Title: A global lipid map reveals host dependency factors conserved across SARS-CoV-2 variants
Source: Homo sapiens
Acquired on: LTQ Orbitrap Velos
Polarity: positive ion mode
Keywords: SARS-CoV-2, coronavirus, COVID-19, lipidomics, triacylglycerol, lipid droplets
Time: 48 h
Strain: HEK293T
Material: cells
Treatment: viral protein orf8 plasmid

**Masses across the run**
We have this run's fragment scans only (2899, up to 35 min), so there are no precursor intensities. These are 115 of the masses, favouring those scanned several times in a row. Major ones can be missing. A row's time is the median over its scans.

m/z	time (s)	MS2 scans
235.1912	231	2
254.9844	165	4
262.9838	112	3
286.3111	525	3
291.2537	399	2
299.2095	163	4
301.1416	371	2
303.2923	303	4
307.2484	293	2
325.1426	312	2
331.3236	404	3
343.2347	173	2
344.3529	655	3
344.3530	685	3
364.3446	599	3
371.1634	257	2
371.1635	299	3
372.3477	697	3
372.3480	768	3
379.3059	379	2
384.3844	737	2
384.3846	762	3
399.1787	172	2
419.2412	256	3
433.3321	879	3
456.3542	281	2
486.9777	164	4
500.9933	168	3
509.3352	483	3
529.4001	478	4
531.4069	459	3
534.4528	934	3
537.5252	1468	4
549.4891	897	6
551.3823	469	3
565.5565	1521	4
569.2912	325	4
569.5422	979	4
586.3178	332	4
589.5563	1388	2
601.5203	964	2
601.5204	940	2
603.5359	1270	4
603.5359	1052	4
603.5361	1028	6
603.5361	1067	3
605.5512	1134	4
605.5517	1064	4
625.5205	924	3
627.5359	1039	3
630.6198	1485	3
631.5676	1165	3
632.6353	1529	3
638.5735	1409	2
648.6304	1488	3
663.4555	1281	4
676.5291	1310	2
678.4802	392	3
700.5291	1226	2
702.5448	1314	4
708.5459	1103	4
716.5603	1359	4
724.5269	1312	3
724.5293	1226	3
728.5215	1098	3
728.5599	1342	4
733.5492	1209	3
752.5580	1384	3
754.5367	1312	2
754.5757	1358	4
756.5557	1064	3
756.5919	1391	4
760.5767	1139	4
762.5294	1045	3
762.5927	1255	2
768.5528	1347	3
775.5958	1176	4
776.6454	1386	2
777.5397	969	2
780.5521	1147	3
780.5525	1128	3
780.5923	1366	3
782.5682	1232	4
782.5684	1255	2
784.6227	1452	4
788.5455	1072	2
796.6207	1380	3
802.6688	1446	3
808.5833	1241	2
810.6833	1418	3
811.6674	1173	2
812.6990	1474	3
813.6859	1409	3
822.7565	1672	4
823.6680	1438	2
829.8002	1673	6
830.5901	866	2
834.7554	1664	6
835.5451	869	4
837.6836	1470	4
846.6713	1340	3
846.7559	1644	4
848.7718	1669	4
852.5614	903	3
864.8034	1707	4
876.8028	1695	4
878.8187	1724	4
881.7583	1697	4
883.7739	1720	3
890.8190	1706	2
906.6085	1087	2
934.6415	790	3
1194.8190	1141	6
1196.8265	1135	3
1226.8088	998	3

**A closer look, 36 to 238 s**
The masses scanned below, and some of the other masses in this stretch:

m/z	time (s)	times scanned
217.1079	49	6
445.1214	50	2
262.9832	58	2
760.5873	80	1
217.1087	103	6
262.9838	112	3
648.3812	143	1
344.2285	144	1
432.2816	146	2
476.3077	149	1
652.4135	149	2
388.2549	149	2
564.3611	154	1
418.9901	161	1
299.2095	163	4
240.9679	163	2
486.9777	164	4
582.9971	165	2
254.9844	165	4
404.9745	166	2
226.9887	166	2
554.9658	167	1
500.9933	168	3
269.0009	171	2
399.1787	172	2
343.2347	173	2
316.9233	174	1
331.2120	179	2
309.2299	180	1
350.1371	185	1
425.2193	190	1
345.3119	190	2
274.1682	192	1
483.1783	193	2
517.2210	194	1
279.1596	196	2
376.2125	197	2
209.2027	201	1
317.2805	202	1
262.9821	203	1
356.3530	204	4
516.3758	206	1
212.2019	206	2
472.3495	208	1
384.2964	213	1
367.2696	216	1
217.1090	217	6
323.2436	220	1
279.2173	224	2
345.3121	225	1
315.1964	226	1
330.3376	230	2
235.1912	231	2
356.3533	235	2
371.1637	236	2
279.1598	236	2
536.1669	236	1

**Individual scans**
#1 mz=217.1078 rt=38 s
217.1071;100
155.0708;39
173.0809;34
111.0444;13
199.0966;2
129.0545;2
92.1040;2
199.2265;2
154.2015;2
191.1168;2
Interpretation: Level 4: C10H16O5 | [M+H]+.
Assigned peaks: 111.0444 C6H7O2+ | 129.0545 C6H9O3+ (loss of C4H8O2) | 155.0708 C8H11O3+ (loss of C2H6O2) | 173.0809 C8H13O4+ (loss of C2H4O) | 199.0966 C10H15O4+ (loss of H2O) | 217.1071 C10H17O5+ precursor

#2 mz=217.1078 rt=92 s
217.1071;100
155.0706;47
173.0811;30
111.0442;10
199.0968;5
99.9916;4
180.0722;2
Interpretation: Formula C10H16O5 ([M+H]+), rings plus double bonds: 3. No structure assigned.
Assigned peaks: 111.0442 C6H7O2+ | 155.0706 C8H11O3+ (loss of C2H6O2) | 173.0811 C8H13O4+ (loss of C2H4O) | 199.0968 C10H15O4+ (loss of H2O) | 217.1071 C10H17O5+ precursor

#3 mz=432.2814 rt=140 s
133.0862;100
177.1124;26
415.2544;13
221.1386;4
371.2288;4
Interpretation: C18H38O10, seen as [M+NH4]+; assigned to Nonaethylene glycol, OCCOCCOCCOCCOCCOCCOCCOCCOCCO. Class: Organooxygen compounds.
Assigned peaks: 133.0862 C6H13O3+ | 177.1124 C8H17O4+ | 415.2544 C18H39O10+ (loss of NH3)
Possible structures for C18H38O10 [M+NH4]+ (probability): Nonaethylene glycol, OCCOCCOCCOCCOCCOCCOCCOCCOCCO: 0.92 | something else: 0.08

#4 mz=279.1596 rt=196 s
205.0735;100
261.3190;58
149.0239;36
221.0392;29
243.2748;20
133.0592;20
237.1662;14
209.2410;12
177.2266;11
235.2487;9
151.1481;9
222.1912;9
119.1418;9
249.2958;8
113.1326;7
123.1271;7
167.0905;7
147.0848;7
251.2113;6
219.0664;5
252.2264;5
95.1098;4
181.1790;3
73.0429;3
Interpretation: Likely formula C16H22O4 ([M+H]+, ion C16H23O4+). Much of the strong signal is not assigned to this ion.

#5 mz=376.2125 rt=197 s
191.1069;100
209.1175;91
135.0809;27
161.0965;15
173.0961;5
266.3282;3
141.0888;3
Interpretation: Level 2: Bisphenol A (2,3-dihydroxypropyl) glycidyl ether | C21H26O5 | [M+NH4]+ | CC(C)(c1ccc(OCC(O)CO)cc1)c1ccc(OCC2CO2)cc1.
Assigned peaks: 135.0809 C9H11O+ | 161.0965 C11H13O+ | 173.0961 C12H13O+ | 191.1069 C12H15O2+ | 209.1175 C12H17O3+

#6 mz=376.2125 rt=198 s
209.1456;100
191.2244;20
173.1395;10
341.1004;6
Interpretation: Ion formula C21H30NO5+; adduct and structure open. This scan alone may not settle the call. Much of the strong signal is not assigned to this ion.

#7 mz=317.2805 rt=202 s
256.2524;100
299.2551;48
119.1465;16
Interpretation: Likely formula C17H36N2O3 ([M+H]+, ion C17H37N2O3+). This scan alone may not settle the call.
Possible structures for C17H36N2O3 [M+H]+ (probability): O=C(CCCCCCCCCCCO)NCCCNCCO (in silico): 0.06 | CCCCCCCCCC(O)CC(=O)NCCCNCCO (in silico): 0.06 | something else: 0.88

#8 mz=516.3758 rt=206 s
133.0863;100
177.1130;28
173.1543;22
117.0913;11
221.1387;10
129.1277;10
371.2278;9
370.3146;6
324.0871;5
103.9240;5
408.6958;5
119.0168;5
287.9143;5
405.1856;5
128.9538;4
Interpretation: [M+NH4]+ of C24H50O10; best candidate, uncertain: CCCCCCOCCOCCOCCOCCOCCOCCOCCOCCOCCO.
Assigned peaks: 117.0913 C6H13O2+ | 129.1277 C8H17O+ | 133.0863 C6H13O3+ | 173.1543 C10H21O2+ | 177.1130 C8H17O4+ | 221.1387 C10H21O5+ | 371.2278 C16H35O9+
Possible structures for C24H50O10 [M+NH4]+ (probability): CCCCCCOCCOCCOCCOCCOCCOCCOCCOCCOCCO: 0.60 | CCC(C)CCOCCOCCOCCOCCOCCOCCOCCOCCOCCO (in silico): 0.03 | something else: 0.37

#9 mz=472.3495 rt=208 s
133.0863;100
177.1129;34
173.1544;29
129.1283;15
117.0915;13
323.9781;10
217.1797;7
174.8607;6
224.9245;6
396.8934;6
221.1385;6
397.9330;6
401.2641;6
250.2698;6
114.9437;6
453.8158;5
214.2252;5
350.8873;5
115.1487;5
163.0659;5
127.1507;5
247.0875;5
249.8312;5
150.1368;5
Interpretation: [M+NH4]+ of C22H46O9; best candidate, uncertain: CCCCCCOCCOCCOCCOCCOCCOCCOCCOCCO.
Assigned peaks: 115.1487 C8H19+ | 117.0915 C6H13O2+ | 129.1283 C8H17O+ | 133.0863 C6H13O3+ | 173.1544 C10H21O2+ | 177.1129 C8H17O4+ | 217.1797 C12H25O3+ | 221.1385 C10H21O5+
Possible structures for C22H46O9 [M+NH4]+ (probability): CCCCCCOCCOCCOCCOCCOCCOCCOCCOCCO: 0.62 | CCC(C)CCOCCOCCOCCOCCOCCOCCOCCOCCO: 0.08 | something else: 0.30

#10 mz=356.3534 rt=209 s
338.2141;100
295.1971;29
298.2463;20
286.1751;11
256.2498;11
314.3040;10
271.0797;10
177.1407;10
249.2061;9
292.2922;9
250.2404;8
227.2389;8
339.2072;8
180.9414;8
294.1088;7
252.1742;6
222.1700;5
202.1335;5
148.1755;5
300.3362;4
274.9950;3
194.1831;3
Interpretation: Best ion formula, uncertain: C22H46NO2+. Much of the strong signal is not assigned to this ion.

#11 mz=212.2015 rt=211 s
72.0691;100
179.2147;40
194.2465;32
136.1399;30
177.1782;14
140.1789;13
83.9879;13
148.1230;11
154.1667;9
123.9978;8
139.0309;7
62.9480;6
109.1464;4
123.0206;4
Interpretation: Best ion formula, uncertain: C13H26NO+. This scan alone may not settle the call. Much of the strong signal is not assigned to this ion.

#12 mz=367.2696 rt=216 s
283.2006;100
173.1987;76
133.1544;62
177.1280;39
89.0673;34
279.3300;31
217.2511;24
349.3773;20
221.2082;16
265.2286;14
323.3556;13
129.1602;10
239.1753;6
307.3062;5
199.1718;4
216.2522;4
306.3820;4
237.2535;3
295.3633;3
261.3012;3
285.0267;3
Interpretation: Ion formula C18H39O7+; adduct and structure open. This scan alone may not settle the call. Much of the strong signal is not assigned to this ion.

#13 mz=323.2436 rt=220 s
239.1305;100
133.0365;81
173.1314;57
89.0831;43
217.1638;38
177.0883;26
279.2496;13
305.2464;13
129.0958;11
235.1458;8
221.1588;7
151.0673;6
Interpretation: Ion formula C16H35O6+; adduct and structure open. This scan alone may not settle the call. Much of the strong signal is not assigned to this ion.

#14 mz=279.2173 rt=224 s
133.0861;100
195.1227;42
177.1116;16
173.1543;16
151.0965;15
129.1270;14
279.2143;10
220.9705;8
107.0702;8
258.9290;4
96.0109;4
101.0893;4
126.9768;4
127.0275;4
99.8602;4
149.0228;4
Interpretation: Likely formula C14H30O5 ([M+H]+, ion C14H31O5+). Class: Organooxygen compounds.
Assigned peaks: 107.0702 C4H11O3+ | 129.1270 C8H17O+ | 133.0861 C6H13O3+ | 151.0965 C6H15O4+ | 173.1543 C10H21O2+ | 177.1116 C8H17O4+ | 195.1227 C8H19O5+ (loss of C6H12) | 279.2143 C14H31O5+ precursor
Possible structures for C14H30O5 [M+H]+ (probability): 2-[2-[2-(2-hexoxyethoxy)ethoxy]ethoxy]ethanol, CCCCCCOCCOCCOCCOCCO (in silico): 0.13 | 2-[2-[2-[2-(3-methylpentoxy)ethoxy]ethoxy]ethoxy]ethanol, CCC(C)CCOCCOCCOCCOCCO: 0.06 | 2-[2-[2-[2-(4-methylpentoxy)ethoxy]ethoxy]ethoxy]ethanol, CC(C)CCCOCCOCCOCCOCCO: 0.03 | something else: 0.78

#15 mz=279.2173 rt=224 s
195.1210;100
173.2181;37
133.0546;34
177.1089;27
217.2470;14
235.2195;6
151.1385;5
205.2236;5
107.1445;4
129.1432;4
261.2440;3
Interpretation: Best ion formula, uncertain: C14H31O5+. This scan alone may not settle the call. Much of the strong signal is not assigned to this ion.

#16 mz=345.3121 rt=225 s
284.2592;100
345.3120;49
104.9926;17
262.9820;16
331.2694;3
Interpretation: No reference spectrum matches. Formula candidates: C19H41N2O3+, score 0.09.

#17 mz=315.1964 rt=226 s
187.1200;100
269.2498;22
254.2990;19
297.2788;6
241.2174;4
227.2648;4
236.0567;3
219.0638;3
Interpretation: Best ion formula, uncertain: C20H27O3+. This scan alone may not settle the call. Much of the strong signal is not assigned to this ion.

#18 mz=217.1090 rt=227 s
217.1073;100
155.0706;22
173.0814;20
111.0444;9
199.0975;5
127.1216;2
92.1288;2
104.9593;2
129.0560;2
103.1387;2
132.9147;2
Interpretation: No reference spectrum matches. Formula: undetermined. Losses from the precursor: H2O to 199.0975. Small ions: 173.0814 C8H13O4+, 155.0706 C8H11O3+, 111.0444 C6H7O2+.

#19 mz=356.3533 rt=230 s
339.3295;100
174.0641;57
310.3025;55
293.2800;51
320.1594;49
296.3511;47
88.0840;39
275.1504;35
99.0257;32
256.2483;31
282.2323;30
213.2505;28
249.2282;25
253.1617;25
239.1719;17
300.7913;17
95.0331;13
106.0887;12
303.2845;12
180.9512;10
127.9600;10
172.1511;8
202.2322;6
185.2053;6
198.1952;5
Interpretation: Best ion formula, uncertain: C22H46NO2+. Much of the strong signal is not assigned to this ion.

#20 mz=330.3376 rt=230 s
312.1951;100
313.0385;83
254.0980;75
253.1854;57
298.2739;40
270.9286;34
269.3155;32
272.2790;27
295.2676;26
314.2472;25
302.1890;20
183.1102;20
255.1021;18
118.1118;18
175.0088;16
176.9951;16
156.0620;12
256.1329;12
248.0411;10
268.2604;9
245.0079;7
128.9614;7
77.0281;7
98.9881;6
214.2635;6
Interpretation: Best ion formula, uncertain: C20H44NO2+. Much of the strong signal is not assigned to this ion.

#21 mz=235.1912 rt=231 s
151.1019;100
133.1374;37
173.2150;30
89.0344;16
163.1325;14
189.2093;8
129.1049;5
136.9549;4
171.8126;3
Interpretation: Best ion formula, uncertain: C12H27O4+. This scan alone may not settle the call. Much of the strong signal is not assigned to this ion.

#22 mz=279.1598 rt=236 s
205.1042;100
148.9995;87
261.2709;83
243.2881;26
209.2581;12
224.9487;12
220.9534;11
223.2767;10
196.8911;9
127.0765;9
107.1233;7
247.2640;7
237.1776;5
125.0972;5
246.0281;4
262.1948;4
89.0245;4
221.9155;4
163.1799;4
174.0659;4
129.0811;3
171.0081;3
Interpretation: Ion formula C16H23O4+; adduct and structure open. This scan alone may not settle the call. Much of the strong signal is not assigned to this ion.

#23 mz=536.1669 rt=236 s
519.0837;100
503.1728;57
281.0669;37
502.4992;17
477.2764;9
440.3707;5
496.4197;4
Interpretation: Reads as siloxane background ion. This scan alone may not settle the call.

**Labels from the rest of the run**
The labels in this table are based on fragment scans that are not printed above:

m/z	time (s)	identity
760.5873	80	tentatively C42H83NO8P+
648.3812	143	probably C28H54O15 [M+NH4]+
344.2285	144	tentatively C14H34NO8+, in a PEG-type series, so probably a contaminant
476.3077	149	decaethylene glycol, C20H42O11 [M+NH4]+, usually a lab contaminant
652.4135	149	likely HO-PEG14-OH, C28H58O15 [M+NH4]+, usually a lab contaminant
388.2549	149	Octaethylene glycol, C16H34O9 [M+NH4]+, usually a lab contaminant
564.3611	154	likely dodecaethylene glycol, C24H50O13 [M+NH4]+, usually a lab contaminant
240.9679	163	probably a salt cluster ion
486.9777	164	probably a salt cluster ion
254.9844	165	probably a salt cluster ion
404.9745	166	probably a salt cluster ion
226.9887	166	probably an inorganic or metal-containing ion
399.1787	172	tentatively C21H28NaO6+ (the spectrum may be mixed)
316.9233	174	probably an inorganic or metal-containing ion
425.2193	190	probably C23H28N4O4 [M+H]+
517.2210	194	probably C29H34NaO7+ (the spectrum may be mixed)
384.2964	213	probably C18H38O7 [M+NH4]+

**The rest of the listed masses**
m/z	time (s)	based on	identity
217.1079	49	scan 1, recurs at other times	probably C10H16O5 [M+H]+ (perhaps background, or a peak's tail)
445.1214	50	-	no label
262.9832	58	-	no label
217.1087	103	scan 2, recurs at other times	probably C10H16O5 [M+H]+ (perhaps background, or a peak's tail)
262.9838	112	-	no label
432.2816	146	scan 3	Nonaethylene glycol, C18H38O10 [M+NH4]+, usually a lab contaminant
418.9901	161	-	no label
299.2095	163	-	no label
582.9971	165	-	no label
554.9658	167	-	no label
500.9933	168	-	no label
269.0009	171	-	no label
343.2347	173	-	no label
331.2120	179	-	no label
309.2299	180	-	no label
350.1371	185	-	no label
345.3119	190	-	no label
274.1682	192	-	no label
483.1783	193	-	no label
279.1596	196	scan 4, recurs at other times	probably C16H22O4 [M+H]+ (the spectrum may be mixed) (perhaps background, or a peak's tail)
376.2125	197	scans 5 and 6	putatively Bisphenol A (2,3-dihydroxypropyl) glycidyl ether, C21H26O5 [M+NH4]+, usually a lab contaminant
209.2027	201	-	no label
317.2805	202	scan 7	probably C17H36N2O3 [M+H]+
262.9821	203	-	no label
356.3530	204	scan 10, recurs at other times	tentatively C22H46NO2+ (the spectrum may be mixed) (perhaps background, or a peak's tail)
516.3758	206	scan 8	tentatively CCCCCCOCCOCCOCCOCCOCCOCCOCCOCCOCCO, C24H50O10 [M+NH4]+, usually a lab contaminant
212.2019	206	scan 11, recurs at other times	tentatively C13H26NO+ (the spectrum may be mixed) (perhaps background, or a peak's tail)
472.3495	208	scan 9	tentatively CCCCCCOCCOCCOCCOCCOCCOCCOCCOCCO, C22H46O9 [M+NH4]+, usually a lab contaminant
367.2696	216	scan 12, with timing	probably [M+H]+ of the molecule that gives 384.2964 (C18H38O7)
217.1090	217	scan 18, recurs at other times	no label (perhaps background, or a peak's tail)
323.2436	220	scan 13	probably C16H35O6+ (the spectrum may be mixed)
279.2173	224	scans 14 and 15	probably C14H30O5 [M+H]+
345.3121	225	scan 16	no label
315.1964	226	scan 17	tentatively C20H27O3+ (the spectrum may be mixed)
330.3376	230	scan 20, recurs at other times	tentatively C20H44NO2+ (the spectrum may be mixed) (perhaps background, or a peak's tail)
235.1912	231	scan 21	tentatively C12H27O4+ (the spectrum may be mixed)
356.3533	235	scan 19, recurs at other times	tentatively C22H46NO2+ (the spectrum may be mixed) (perhaps background, or a peak's tail)
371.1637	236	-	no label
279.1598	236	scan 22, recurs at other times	probably C16H23O4+ (the spectrum may be mixed) (perhaps background, or a peak's tail)
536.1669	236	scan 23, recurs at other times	probably a siloxane background ion (perhaps background, or a peak's tail)

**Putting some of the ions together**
- At 213 s, 2 masses probably come from one molecule, C18H38O7: 384.2964 [M+NH4]+ and 367.2696 [M+H]+.